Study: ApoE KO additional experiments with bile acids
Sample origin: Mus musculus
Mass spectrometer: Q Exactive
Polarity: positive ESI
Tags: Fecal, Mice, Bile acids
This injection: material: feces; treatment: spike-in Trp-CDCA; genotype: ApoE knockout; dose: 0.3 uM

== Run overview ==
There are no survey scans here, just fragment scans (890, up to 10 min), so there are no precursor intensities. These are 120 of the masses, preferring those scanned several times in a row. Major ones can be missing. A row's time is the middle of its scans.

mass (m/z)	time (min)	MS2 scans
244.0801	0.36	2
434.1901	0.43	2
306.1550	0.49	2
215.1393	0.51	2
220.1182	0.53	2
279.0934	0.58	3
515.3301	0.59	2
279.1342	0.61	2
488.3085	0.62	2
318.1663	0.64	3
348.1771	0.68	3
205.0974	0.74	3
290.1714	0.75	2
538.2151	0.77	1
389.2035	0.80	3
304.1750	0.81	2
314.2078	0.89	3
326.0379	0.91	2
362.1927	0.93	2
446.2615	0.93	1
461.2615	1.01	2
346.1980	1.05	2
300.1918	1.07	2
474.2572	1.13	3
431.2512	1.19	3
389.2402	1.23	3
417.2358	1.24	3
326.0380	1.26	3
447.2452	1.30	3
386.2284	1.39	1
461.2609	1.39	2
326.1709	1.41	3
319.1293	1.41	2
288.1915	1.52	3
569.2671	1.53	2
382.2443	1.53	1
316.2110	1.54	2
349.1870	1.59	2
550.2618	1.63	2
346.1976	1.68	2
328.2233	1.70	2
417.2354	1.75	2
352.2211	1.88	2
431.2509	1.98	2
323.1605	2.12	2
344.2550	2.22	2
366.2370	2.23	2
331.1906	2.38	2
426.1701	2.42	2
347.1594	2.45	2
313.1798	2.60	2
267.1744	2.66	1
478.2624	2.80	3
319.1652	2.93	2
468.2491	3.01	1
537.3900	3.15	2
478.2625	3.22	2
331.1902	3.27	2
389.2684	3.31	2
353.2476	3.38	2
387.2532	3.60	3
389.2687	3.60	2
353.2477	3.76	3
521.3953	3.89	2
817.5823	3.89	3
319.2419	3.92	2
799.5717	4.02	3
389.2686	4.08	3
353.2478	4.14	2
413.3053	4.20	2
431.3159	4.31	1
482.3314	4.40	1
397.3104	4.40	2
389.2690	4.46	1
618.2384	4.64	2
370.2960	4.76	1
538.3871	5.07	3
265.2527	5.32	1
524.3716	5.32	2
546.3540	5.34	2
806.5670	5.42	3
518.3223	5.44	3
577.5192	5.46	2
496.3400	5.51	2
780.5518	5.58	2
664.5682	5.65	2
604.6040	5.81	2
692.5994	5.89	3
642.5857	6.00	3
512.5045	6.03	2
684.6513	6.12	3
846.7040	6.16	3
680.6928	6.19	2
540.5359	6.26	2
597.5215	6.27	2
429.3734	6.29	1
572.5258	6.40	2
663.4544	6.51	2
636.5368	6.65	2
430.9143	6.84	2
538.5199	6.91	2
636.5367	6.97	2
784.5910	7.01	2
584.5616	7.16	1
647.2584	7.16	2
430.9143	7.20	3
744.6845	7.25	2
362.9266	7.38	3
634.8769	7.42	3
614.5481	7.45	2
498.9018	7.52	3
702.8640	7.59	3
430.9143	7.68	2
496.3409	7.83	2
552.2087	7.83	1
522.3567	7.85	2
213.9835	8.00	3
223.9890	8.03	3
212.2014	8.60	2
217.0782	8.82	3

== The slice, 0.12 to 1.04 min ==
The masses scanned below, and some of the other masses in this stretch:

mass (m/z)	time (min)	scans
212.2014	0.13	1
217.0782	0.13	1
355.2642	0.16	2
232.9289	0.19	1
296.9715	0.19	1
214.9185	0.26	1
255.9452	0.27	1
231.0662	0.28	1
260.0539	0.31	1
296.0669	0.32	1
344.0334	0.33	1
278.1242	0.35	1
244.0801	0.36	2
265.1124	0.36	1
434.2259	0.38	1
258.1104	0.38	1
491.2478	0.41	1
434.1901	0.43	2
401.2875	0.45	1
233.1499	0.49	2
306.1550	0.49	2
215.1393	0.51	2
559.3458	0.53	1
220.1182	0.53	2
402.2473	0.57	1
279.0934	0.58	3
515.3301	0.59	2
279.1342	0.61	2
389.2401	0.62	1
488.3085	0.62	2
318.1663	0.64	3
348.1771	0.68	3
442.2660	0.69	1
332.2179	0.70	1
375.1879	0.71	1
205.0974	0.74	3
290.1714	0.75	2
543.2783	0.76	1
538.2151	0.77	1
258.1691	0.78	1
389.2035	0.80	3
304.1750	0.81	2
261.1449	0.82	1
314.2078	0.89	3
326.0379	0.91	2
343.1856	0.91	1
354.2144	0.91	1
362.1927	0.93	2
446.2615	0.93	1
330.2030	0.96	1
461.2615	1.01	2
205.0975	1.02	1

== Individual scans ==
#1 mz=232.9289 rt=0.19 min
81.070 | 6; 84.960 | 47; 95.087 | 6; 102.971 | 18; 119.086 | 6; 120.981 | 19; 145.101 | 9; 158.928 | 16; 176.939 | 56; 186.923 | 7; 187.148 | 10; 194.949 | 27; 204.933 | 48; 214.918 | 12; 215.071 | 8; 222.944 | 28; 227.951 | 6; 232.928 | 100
Reads as inorganic or metal-containing ion.

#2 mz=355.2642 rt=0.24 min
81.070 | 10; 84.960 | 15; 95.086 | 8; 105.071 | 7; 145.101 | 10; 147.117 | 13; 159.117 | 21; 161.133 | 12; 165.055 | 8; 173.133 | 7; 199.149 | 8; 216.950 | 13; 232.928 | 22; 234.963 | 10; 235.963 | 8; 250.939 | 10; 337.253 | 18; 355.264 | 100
Ion formula C24H35O2+; adduct and structure open. Likely class: Steroids and steroid derivatives.
Assigned peaks:
- 81.070 C6H9+
- 95.086 C7H11+
- 105.071 C8H9+
- 145.101 C11H13+
- 147.117 C11H15+
- 159.117 C12H15+
- 161.133 C12H17+
- 173.133 C13H17+
- 199.149 C15H19+
- 337.253 C24H33O+
- 355.264 precursor

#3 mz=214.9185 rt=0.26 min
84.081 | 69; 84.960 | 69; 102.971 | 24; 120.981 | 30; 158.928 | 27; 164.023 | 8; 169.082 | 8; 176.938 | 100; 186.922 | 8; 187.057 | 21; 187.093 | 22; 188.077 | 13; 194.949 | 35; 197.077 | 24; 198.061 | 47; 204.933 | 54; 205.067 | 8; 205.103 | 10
Reads as inorganic or metal-containing ion. A better scan would help confirm this.

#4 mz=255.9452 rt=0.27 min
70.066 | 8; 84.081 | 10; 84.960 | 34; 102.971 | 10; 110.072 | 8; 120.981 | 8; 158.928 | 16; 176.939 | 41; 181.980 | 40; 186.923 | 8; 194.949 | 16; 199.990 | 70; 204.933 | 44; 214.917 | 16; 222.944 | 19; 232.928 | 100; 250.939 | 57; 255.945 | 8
Reads as inorganic or metal-containing ion.

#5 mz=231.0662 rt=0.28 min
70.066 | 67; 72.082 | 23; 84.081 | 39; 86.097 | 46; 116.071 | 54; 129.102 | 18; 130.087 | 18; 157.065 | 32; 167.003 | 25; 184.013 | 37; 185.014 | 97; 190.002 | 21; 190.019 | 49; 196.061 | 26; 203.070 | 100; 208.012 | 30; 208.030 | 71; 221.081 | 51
Mass differences fit CO to 203.070, C2H2O3 to 157.065. Fragments with one fitting formula: 116.071 C5H10NO2+, 86.097 C5H12N+, 84.081 C5H10N+, 72.082 C4H10N+, 70.066 C4H8N+.

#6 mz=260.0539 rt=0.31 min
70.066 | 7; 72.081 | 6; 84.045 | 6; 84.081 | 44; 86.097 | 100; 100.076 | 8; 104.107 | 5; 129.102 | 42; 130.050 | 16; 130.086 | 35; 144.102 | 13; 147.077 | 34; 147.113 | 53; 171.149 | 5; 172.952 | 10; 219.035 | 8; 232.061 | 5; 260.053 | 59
Fragments with one fitting formula: 130.050 C5H8NO3+, 104.107 C5H14NO+, 100.076 C5H10NO+, 84.045 C4H6NO+, 72.081 C4H10N+, 70.066 C4H8N+.

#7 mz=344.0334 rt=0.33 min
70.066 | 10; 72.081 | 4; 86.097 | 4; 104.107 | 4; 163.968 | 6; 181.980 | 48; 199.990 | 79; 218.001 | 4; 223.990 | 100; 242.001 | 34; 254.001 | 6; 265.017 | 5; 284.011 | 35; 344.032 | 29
Mass differences fit C2H4O2 to 284.011, C6H10O5 to 181.980. Fragments with one fitting formula: 70.066 C4H8N+.

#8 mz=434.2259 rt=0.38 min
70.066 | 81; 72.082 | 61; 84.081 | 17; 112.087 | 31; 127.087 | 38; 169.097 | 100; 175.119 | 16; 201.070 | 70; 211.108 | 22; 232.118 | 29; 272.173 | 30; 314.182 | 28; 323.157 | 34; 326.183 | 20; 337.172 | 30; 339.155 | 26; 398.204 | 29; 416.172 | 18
C17H32N5O8+; most likely C17H31N5O8 as [M+H]+. No structure assigned. A better scan would help confirm this.
Assigned peaks:
- 70.066 C4H8N+
- 72.082 C4H10N+
- 84.081 C5H10N+
- 112.087 C5H10N3+
- 127.087 C6H11N2O+
- 169.097 C8H13N2O2+
- 175.119 C6H15N4O2+
- 211.108 C10H15N2O3+
- 232.118 C10H18NO5+
- 272.173 C11H22N5O3+
- 323.157 C11H23N4O7+
- 337.172 C12H25N4O7+
- 339.155 C16H23N2O6+
- 398.204 C17H28N5O6+

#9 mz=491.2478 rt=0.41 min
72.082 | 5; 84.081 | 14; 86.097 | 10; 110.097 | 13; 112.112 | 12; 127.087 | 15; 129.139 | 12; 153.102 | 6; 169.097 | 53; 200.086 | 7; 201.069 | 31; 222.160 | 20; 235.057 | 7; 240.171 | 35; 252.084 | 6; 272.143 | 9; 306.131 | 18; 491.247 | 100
Fragments with one fitting formula: 169.097 C8H13N2O2+, 129.139 C7H17N2+, 127.087 C6H11N2O+, 112.112 C7H14N+, 110.097 C7H12N+, 86.097 C5H12N+, 84.081 C5H10N+, 72.082 C4H10N+. Formula candidates: C28H35N4O2S+ 0.23.

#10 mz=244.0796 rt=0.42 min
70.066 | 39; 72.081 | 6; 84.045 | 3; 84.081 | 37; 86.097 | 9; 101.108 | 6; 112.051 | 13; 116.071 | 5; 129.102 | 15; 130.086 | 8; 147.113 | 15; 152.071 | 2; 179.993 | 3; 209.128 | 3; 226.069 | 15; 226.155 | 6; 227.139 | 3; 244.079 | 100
C8H15NNaO6+; most likely C8H15NO6 as [M+Na]+. No structure assigned. A better scan would help confirm this.
Assigned peaks:
- 70.066 C4H8N+
- 72.081 C4H10N+
- 84.045 C4H6NO+
- 84.081 C5H10N+
- 86.097 C5H12N+
- 116.071 C5H10NO2+
- 130.086 C6H12NO2+
- 152.071 C8H10NO2+
- 226.069 C8H13NNaO5+
- 244.079 precursor
Ranked candidates for C8H15NO6 [M+Na]+:
- N-acetylglucosamine, CC(=O)NC1C(O)OC(CO)C(O)C1O, p=0.20
- CN(C=O)C1C(O)OC(CO)C(O)C1O, p=0.11
- N-Acetyl-D-Mannosamine, CC(=O)NC(C=O)C(O)C(O)C(O)CO, p=0.07
- none of these, p=0.62

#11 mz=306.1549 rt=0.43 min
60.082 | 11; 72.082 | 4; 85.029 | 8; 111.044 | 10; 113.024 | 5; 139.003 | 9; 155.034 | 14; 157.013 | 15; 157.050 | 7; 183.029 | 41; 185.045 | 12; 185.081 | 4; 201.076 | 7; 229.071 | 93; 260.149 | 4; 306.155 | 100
Tentative composition C13H24NO7+.
Assigned peaks:
- 60.082 C3H10N+
- 72.082 C4H10N+
- 85.029 C4H5O2+
- 111.044 C6H7O2+
- 113.024 C5H5O3+
- 155.034 C7H7O4+
- 157.013 C6H5O5+
- 157.050 C7H9O4+
- 185.081 C9H13O4+
- 201.076 C9H13O5+
- 229.071 C10H13O6+
- 260.149 C12H22NO5+
- 306.155 precursor

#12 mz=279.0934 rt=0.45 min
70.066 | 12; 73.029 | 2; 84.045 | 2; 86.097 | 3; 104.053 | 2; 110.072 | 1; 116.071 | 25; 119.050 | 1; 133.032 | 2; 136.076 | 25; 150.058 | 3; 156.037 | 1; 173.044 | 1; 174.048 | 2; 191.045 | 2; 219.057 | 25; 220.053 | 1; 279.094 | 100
Fragments with one fitting formula: 136.076 C8H10NO+, 86.097 C5H12N+, 84.045 C4H6NO+, 73.029 C3H5O2+, 70.066 C4H8N+.

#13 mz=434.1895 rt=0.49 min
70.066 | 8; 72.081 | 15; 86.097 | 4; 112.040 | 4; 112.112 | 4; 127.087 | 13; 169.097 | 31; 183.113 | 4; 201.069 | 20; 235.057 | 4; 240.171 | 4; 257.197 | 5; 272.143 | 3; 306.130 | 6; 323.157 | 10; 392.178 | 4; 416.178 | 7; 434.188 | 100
C17H32N5O4S2+; most likely C17H31N5O4S2 as [M+H]+. No structure assigned.
Assigned peaks:
- 70.066 C4H8N+
- 72.081 C4H10N+
- 86.097 C5H12N+
- 112.040 C5H6NO2+
- 112.112 C7H14N+
- 127.087 C6H11N2O+
- 169.097 C8H13N2O2+
- 183.113 C9H15N2O2+
- 240.171 C12H22N3O2+
- 257.197 C12H25N4O2+
- 272.143 C12H22N3O2S+
- 306.130 C12H24N3O2S2+
- 323.157 C12H27N4O2S2+
- 392.178 C15H30N5O3S2+
- 416.178 C17H30N5O3S2+
- 434.188 precursor

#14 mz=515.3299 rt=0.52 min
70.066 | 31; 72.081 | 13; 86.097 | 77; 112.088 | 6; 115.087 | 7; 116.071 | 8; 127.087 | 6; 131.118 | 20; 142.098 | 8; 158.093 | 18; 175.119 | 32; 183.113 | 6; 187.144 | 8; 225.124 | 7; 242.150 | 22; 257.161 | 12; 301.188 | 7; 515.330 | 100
C22H43N8O6+; most likely C22H42N8O6 as [M+H]+. No structure assigned.
Assigned peaks:
- 70.066 C4H8N+
- 72.081 C4H10N+
- 86.097 C5H12N+
- 112.088 C5H10N3+
- 115.087 C5H11N2O+
- 116.071 C5H10NO2+
- 127.087 C6H11N2O+
- 131.118 C6H15N2O+
- 142.098 C6H12N3O+
- 158.093 C6H12N3O2+
- 175.119 C6H15N4O2+
- 183.113 C9H15N2O2+
- 187.144 C9H19N2O2+
- 225.124 C11H17N2O3+
- 242.150 C11H20N3O3+
- 257.161 C11H21N4O3+
- 301.188 C13H25N4O4+
- 515.330 precursor

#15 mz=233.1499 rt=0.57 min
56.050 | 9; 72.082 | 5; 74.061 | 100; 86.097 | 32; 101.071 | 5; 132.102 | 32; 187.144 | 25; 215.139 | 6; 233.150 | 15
C10H21N2O4+; most likely C10H20N2O4 as [M+H]+. No structure assigned.
Assigned peaks:
- 56.050 C3H6N+
- 72.082 C4H10N+
- 74.061 C3H8NO+
- 86.097 C5H12N+
- 101.071 C4H9N2O+
- 132.102 C6H14NO2+
- 187.144 C9H19N2O2+
- 215.139 C10H19N2O3+
- 233.150 precursor

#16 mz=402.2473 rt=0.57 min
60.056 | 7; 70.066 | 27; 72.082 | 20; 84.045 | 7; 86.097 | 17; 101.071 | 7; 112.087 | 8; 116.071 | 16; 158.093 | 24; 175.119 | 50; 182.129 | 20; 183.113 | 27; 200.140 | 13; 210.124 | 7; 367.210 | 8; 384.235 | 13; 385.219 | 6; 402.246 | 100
[M+H]+ of C16H31N7O5; a weak lead is glutaminylvalylarginine, CC(C)C(NC(=O)C(N)CCC(N)=O)C(=O)NC(CCCN=C(N)N)C(=O)O or something close to it. Likely class: Polypeptides.
Assigned peaks:
- 70.066 C4H8N+
- 72.082 C4H10N+
- 84.045 C4H6NO+
- 86.097 C5H12N+
- 101.071 C4H9N2O+
- 112.087 C5H10N3+
- 116.071 C5H10NO2+
- 158.093 C6H12N3O2+
- 175.119 C6H15N4O2+
- 182.129 C9H16N3O+
- 183.113 C9H15N2O2+
- 200.140 C9H18N3O2+
- 210.124 C10H16N3O2+
- 367.210 C16H27N6O4+
- 384.235 C16H30N7O4+
- 385.219 C16H29N6O5+
- 402.246 precursor

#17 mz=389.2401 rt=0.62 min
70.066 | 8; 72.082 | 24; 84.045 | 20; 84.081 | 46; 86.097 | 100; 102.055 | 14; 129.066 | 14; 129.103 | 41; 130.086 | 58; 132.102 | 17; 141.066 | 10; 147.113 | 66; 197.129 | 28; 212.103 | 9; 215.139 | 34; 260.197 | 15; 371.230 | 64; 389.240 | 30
[M+H]+ of C17H32N4O6; a weak lead is glutamylleucyllysine, CC(C)CC(NC(=O)C(N)CCC(=O)O)C(=O)NC(CCCCN)C(=O)O or something close to it.
Assigned peaks:
- 70.066 C4H8N+
- 72.082 C4H10N+
- 84.045 C4H6NO+
- 84.081 C5H10N+
- 86.097 C5H12N+
- 102.055 C4H8NO2+
- 129.066 C5H9N2O2+
- 129.103 C6H13N2O+
- 130.086 C6H12NO2+
- 132.102 C6H14NO2+
- 141.066 C6H9N2O2+
- 147.113 C6H15N2O2+
- 197.129 C10H17N2O2+
- 212.103 C9H14N3O3+
- 215.139 C10H19N2O3+
- 260.197 C12H26N3O3+
- 371.230 C17H31N4O5+
- 389.240 precursor
Ranked candidates for C17H32N4O6 [M+H]+:
- glutamylleucyllysine, CC(C)CC(NC(=O)C(N)CCC(=O)O)C(=O)NC(CCCCN)C(=O)O, p=0.21
- leucylglutamyllysine, CC(C)CC(N)C(=O)NC(CCC(=O)O)C(=O)NC(CCCCN)C(=O)O, p=0.09
- glutamylisoleucyllysine, CCC(C)C(NC(=O)C(N)CCC(=O)O)C(=O)NC(CCCCN)C(=O)O, p=0.06
- IEK, CCC(C)C(N)C(=O)NC(CCC(=O)O)C(=O)NC(CCCCN)C(=O)O, p=0.04
- none of these, p=0.60

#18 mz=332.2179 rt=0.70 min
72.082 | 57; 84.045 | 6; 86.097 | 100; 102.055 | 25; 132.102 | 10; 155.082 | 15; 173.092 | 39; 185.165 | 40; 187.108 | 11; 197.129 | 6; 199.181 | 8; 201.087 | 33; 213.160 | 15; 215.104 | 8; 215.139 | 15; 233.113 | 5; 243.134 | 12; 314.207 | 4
C15H30N3O5+; most likely C15H29N3O5 as [M+H]+. No structure assigned.
Assigned peaks:
- 72.082 C4H10N+
- 84.045 C4H6NO+
- 86.097 C5H12N+
- 102.055 C4H8NO2+
- 132.102 C6H14NO2+
- 155.082 C7H11N2O2+
- 173.092 C7H13N2O3+
- 185.165 C10H21N2O+
- 187.108 C8H15N2O3+
- 197.129 C10H17N2O2+
- 199.181 C11H23N2O+
- 201.087 C8H13N2O4+
- 213.160 C11H21N2O2+
- 215.104 C9H15N2O4+
- 215.139 C10H19N2O3+
- 233.113 C9H17N2O5+
- 243.134 C11H19N2O4+
- 314.207 C15H28N3O4+
Ranked candidates for C15H29N3O5 [M+H]+:
- Ile-Ile-Ser, CCC(C)C(N)C(=O)NC(C(=O)NC(CO)C(=O)O)C(C)CC, p=0.09
- Ile-Leu-Ser, CCC(C)C(N)C(=O)NC(CC(C)C)C(=O)NC(CO)C(=O)O, p=0.08
- Leu-Ile-Ser, CCC(C)C(NC(=O)C(N)CC(C)C)C(=O)NC(CO)C(=O)O, p=0.07
- Leu-Leu-Ser, CC(C)CC(N)C(=O)NC(CC(C)C)C(=O)NC(CO)C(=O)O, p=0.05
- none of these, p=0.71

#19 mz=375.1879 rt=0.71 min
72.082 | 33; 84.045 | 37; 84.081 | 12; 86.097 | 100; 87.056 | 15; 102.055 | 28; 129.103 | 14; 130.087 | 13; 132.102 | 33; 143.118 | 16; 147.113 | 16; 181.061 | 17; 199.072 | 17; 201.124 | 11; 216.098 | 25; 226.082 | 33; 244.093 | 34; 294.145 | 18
[M+H]+ of C15H26N4O7; a weak lead is Asn-Glu-Ile, CCC(C)C(NC(=O)C(CCC(=O)O)NC(=O)C(N)CC(N)=O)C(=O)O or something close to it.
Assigned peaks:
- 72.082 C4H10N+
- 84.045 C4H6NO+
- 84.081 C5H10N+
- 86.097 C5H12N+
- 87.056 C3H7N2O+
- 102.055 C4H8NO2+
- 129.103 C6H13N2O+
- 130.087 C6H12NO2+
- 132.102 C6H14NO2+
- 143.118 C7H15N2O+
- 147.113 C6H15N2O2+
- 181.061 C8H9N2O3+
- 199.072 C8H11N2O4+
- 201.124 C9H17N2O3+
- 216.098 C8H14N3O4+
- 226.082 C9H12N3O4+
- 244.093 C9H14N3O5+
- 294.145 C14H20N3O4+
Ranked candidates for C15H26N4O7 [M+H]+:
- Asn-Glu-Ile, CCC(C)C(NC(=O)C(CCC(=O)O)NC(=O)C(N)CC(N)=O)C(=O)O, p=0.34
- Asn-Glu-Leu, CC(C)CC(NC(=O)C(CCC(=O)O)NC(=O)C(N)CC(N)=O)C(=O)O, p=0.03
- none of these, p=0.63

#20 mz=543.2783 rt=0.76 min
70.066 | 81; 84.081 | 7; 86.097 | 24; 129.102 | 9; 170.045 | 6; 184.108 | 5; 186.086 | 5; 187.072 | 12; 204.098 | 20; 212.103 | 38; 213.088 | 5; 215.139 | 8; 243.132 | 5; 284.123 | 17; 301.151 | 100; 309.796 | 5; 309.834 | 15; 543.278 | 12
C23H39N6O9+; most likely C23H38N6O9 as [M+H]+. No structure assigned.
Assigned peaks:
- 70.066 C4H8N+
- 84.081 C5H10N+
- 86.097 C5H12N+
- 129.102 C6H13N2O+
- 170.045 C7H8NO4+
- 184.108 C8H14N3O2+
- 187.072 C7H11N2O4+
- 204.098 C7H14N3O4+
- 212.103 C9H14N3O3+
- 213.088 C10H9N6+
- 215.139 C10H19N2O3+
- 543.278 precursor

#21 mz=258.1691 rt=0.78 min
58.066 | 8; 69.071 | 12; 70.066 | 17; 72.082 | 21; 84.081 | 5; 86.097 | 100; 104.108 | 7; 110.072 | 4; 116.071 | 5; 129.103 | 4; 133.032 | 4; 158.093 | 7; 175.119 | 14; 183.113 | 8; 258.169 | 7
Fragments with one fitting formula: 104.108 C5H14NO+, 86.097 C5H12N+, 72.082 C4H10N+, 70.066 C4H8N+, 69.071 C5H9+.

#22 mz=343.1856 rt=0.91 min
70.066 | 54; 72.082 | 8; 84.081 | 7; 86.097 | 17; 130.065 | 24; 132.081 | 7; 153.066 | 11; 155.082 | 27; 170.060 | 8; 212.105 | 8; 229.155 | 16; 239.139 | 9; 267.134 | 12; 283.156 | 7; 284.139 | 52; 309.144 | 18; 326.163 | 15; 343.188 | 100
Fragments with one fitting formula: 155.082 C7H11N2O2+, 153.066 C7H9N2O2+, 132.081 C9H10N+, 130.065 C9H8N+, 86.097 C5H12N+, 84.081 C5H10N+, 72.082 C4H10N+, 70.066 C4H8N+.

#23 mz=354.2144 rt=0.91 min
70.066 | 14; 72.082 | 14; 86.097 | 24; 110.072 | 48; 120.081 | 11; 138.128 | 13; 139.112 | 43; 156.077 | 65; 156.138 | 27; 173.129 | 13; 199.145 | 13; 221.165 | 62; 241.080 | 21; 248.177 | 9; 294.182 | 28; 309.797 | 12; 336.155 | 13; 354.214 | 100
Tentative composition C16H28N5O4+.
Assigned peaks:
- 70.066 C4H8N+
- 72.082 C4H10N+
- 86.097 C5H12N+
- 110.072 C5H8N3+
- 120.081 C8H10N+
- 138.128 C9H16N+
- 139.112 C9H15O+
- 156.077 C6H10N3O2+
- 156.138 C9H18NO+
- 173.129 C8H17N2O2+
- 199.145 C10H19N2O2+
- 221.165 C13H21N2O+
- 248.177 C14H22N3O+
- 294.182 C15H24N3O3+
- 354.214 precursor

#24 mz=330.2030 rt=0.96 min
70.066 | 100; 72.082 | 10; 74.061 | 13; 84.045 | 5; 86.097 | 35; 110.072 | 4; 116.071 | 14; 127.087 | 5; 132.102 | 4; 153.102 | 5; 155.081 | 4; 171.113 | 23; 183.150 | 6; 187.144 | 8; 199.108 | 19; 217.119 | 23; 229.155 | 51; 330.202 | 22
C15H28N3O5+; most likely C15H27N3O5 as [M+H]+. No structure assigned.
Assigned peaks:
- 70.066 C4H8N+
- 72.082 C4H10N+
- 74.061 C3H8NO+
- 84.045 C4H6NO+
- 86.097 C5H12N+
- 110.072 C5H8N3+
- 116.071 C5H10NO2+
- 127.087 C6H11N2O+
- 132.102 C6H14NO2+
- 153.102 C8H13N2O+
- 155.081 C7H11N2O2+
- 171.113 C8H15N2O2+
- 183.150 C10H19N2O+
- 187.144 C9H19N2O2+
- 199.108 C9H15N2O3+
- 217.119 C9H17N2O4+
- 229.155 C11H21N2O3+
- 330.202 precursor
Ranked candidates for C15H27N3O5 [M+H]+:
- Thr-Ile-Pro, CCC(C)C(NC(=O)C(N)C(C)O)C(=O)N1CCCC1C(=O)O, p=0.18
- Thr-Pro-Ile, CCC(C)C(NC(=O)C1CCCN1C(=O)C(N)C(C)O)C(=O)O, p=0.04
- none of these, p=0.78

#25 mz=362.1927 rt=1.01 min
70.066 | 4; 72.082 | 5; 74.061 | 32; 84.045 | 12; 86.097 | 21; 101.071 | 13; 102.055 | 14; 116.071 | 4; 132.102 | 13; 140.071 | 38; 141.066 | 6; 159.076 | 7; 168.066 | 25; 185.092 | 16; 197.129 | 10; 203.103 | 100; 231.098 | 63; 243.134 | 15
C15H28N3O7+; most likely C15H27N3O7 as [M+H]+. No structure assigned.
Assigned peaks:
- 70.066 C4H8N+
- 72.082 C4H10N+
- 74.061 C3H8NO+
- 84.045 C4H6NO+
- 86.097 C5H12N+
- 101.071 C4H9N2O+
- 102.055 C4H8NO2+
- 116.071 C5H10NO2+
- 132.102 C6H14NO2+
- 140.071 C7H10NO2+
- 141.066 C6H9N2O2+
- 159.076 C6H11N2O3+
- 168.066 C8H10NO3+
- 185.092 C8H13N2O3+
- 197.129 C10H17N2O2+
- 203.103 C8H15N2O4+
- 231.098 C9H15N2O5+
- 243.134 C11H19N2O4+
Ranked candidates for C15H27N3O7 [M+H]+:
- Thr-Glu-Leu, CC(C)CC(NC(=O)C(CCC(=O)O)NC(=O)C(N)C(C)O)C(=O)O, p=0.25
- Thr-Glu-Ile, CCC(C)C(NC(=O)C(CCC(=O)O)NC(=O)C(N)C(C)O)C(=O)O, p=0.09
- none of these, p=0.66

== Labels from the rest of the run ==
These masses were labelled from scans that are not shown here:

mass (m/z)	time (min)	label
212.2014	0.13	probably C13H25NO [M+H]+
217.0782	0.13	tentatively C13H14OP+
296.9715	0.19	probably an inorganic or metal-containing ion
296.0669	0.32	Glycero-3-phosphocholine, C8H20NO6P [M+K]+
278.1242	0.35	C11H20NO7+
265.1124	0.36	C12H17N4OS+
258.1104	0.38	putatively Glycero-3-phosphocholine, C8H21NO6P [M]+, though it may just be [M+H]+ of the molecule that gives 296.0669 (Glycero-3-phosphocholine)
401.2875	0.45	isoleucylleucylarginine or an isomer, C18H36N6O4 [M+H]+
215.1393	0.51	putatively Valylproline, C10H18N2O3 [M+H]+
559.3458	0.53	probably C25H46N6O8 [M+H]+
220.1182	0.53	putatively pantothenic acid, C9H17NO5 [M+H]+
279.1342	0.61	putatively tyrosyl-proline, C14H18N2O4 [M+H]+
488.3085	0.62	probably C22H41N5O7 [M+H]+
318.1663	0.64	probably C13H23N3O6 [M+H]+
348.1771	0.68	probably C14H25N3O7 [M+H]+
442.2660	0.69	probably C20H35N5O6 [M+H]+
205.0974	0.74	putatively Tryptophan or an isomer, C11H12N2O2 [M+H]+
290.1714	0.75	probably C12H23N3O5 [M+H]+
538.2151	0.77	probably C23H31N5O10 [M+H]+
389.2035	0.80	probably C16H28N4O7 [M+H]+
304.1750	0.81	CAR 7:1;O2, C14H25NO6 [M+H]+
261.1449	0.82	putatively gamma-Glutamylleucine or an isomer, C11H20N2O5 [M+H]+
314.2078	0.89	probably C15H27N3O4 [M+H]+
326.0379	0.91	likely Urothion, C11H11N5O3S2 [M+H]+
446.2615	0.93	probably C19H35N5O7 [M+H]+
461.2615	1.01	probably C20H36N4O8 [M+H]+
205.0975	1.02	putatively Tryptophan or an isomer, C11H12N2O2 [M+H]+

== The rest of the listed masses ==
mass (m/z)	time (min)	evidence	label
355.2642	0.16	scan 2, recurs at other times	C24H35O2+ (perhaps background, or a peak's tail)
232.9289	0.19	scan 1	probably an inorganic or metal-containing ion
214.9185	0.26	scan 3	probably an inorganic or metal-containing ion
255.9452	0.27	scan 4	probably an inorganic or metal-containing ion
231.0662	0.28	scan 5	not assigned
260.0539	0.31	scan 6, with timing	probably [M+K]+ of the molecule that gives 244.0801 (C8H15NO6)
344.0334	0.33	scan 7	not assigned
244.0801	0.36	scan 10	probably C8H15NO6 [M+Na]+
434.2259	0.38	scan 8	probably C17H31N5O8 [M+H]+
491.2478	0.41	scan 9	not assigned
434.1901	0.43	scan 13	probably C17H31N5O4S2 [M+H]+
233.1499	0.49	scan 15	probably C10H20N2O4 [M+H]+
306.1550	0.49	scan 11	tentatively C13H24NO7+
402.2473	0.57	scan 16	tentatively glutaminylvalylarginine or an isomer, C16H31N7O5 [M+H]+
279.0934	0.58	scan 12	not assigned
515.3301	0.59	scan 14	probably C22H42N8O6 [M+H]+
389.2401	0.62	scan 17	tentatively glutamylleucyllysine or an isomer, C17H32N4O6 [M+H]+
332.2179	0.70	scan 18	probably C15H29N3O5 [M+H]+
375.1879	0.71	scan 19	tentatively Asn-Glu-Ile or an isomer, C15H26N4O7 [M+H]+
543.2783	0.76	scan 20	probably C23H38N6O9 [M+H]+
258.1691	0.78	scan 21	not assigned
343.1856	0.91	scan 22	not assigned
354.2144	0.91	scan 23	tentatively C16H28N5O4+
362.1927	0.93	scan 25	probably C15H27N3O7 [M+H]+
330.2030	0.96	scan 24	probably C15H27N3O5 [M+H]+

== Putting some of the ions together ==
- At 0.36 min, 2 masses probably come from one molecule, C8H15NO6: 244.0801 [M+Na]+ and 260.0539 [M+K]+.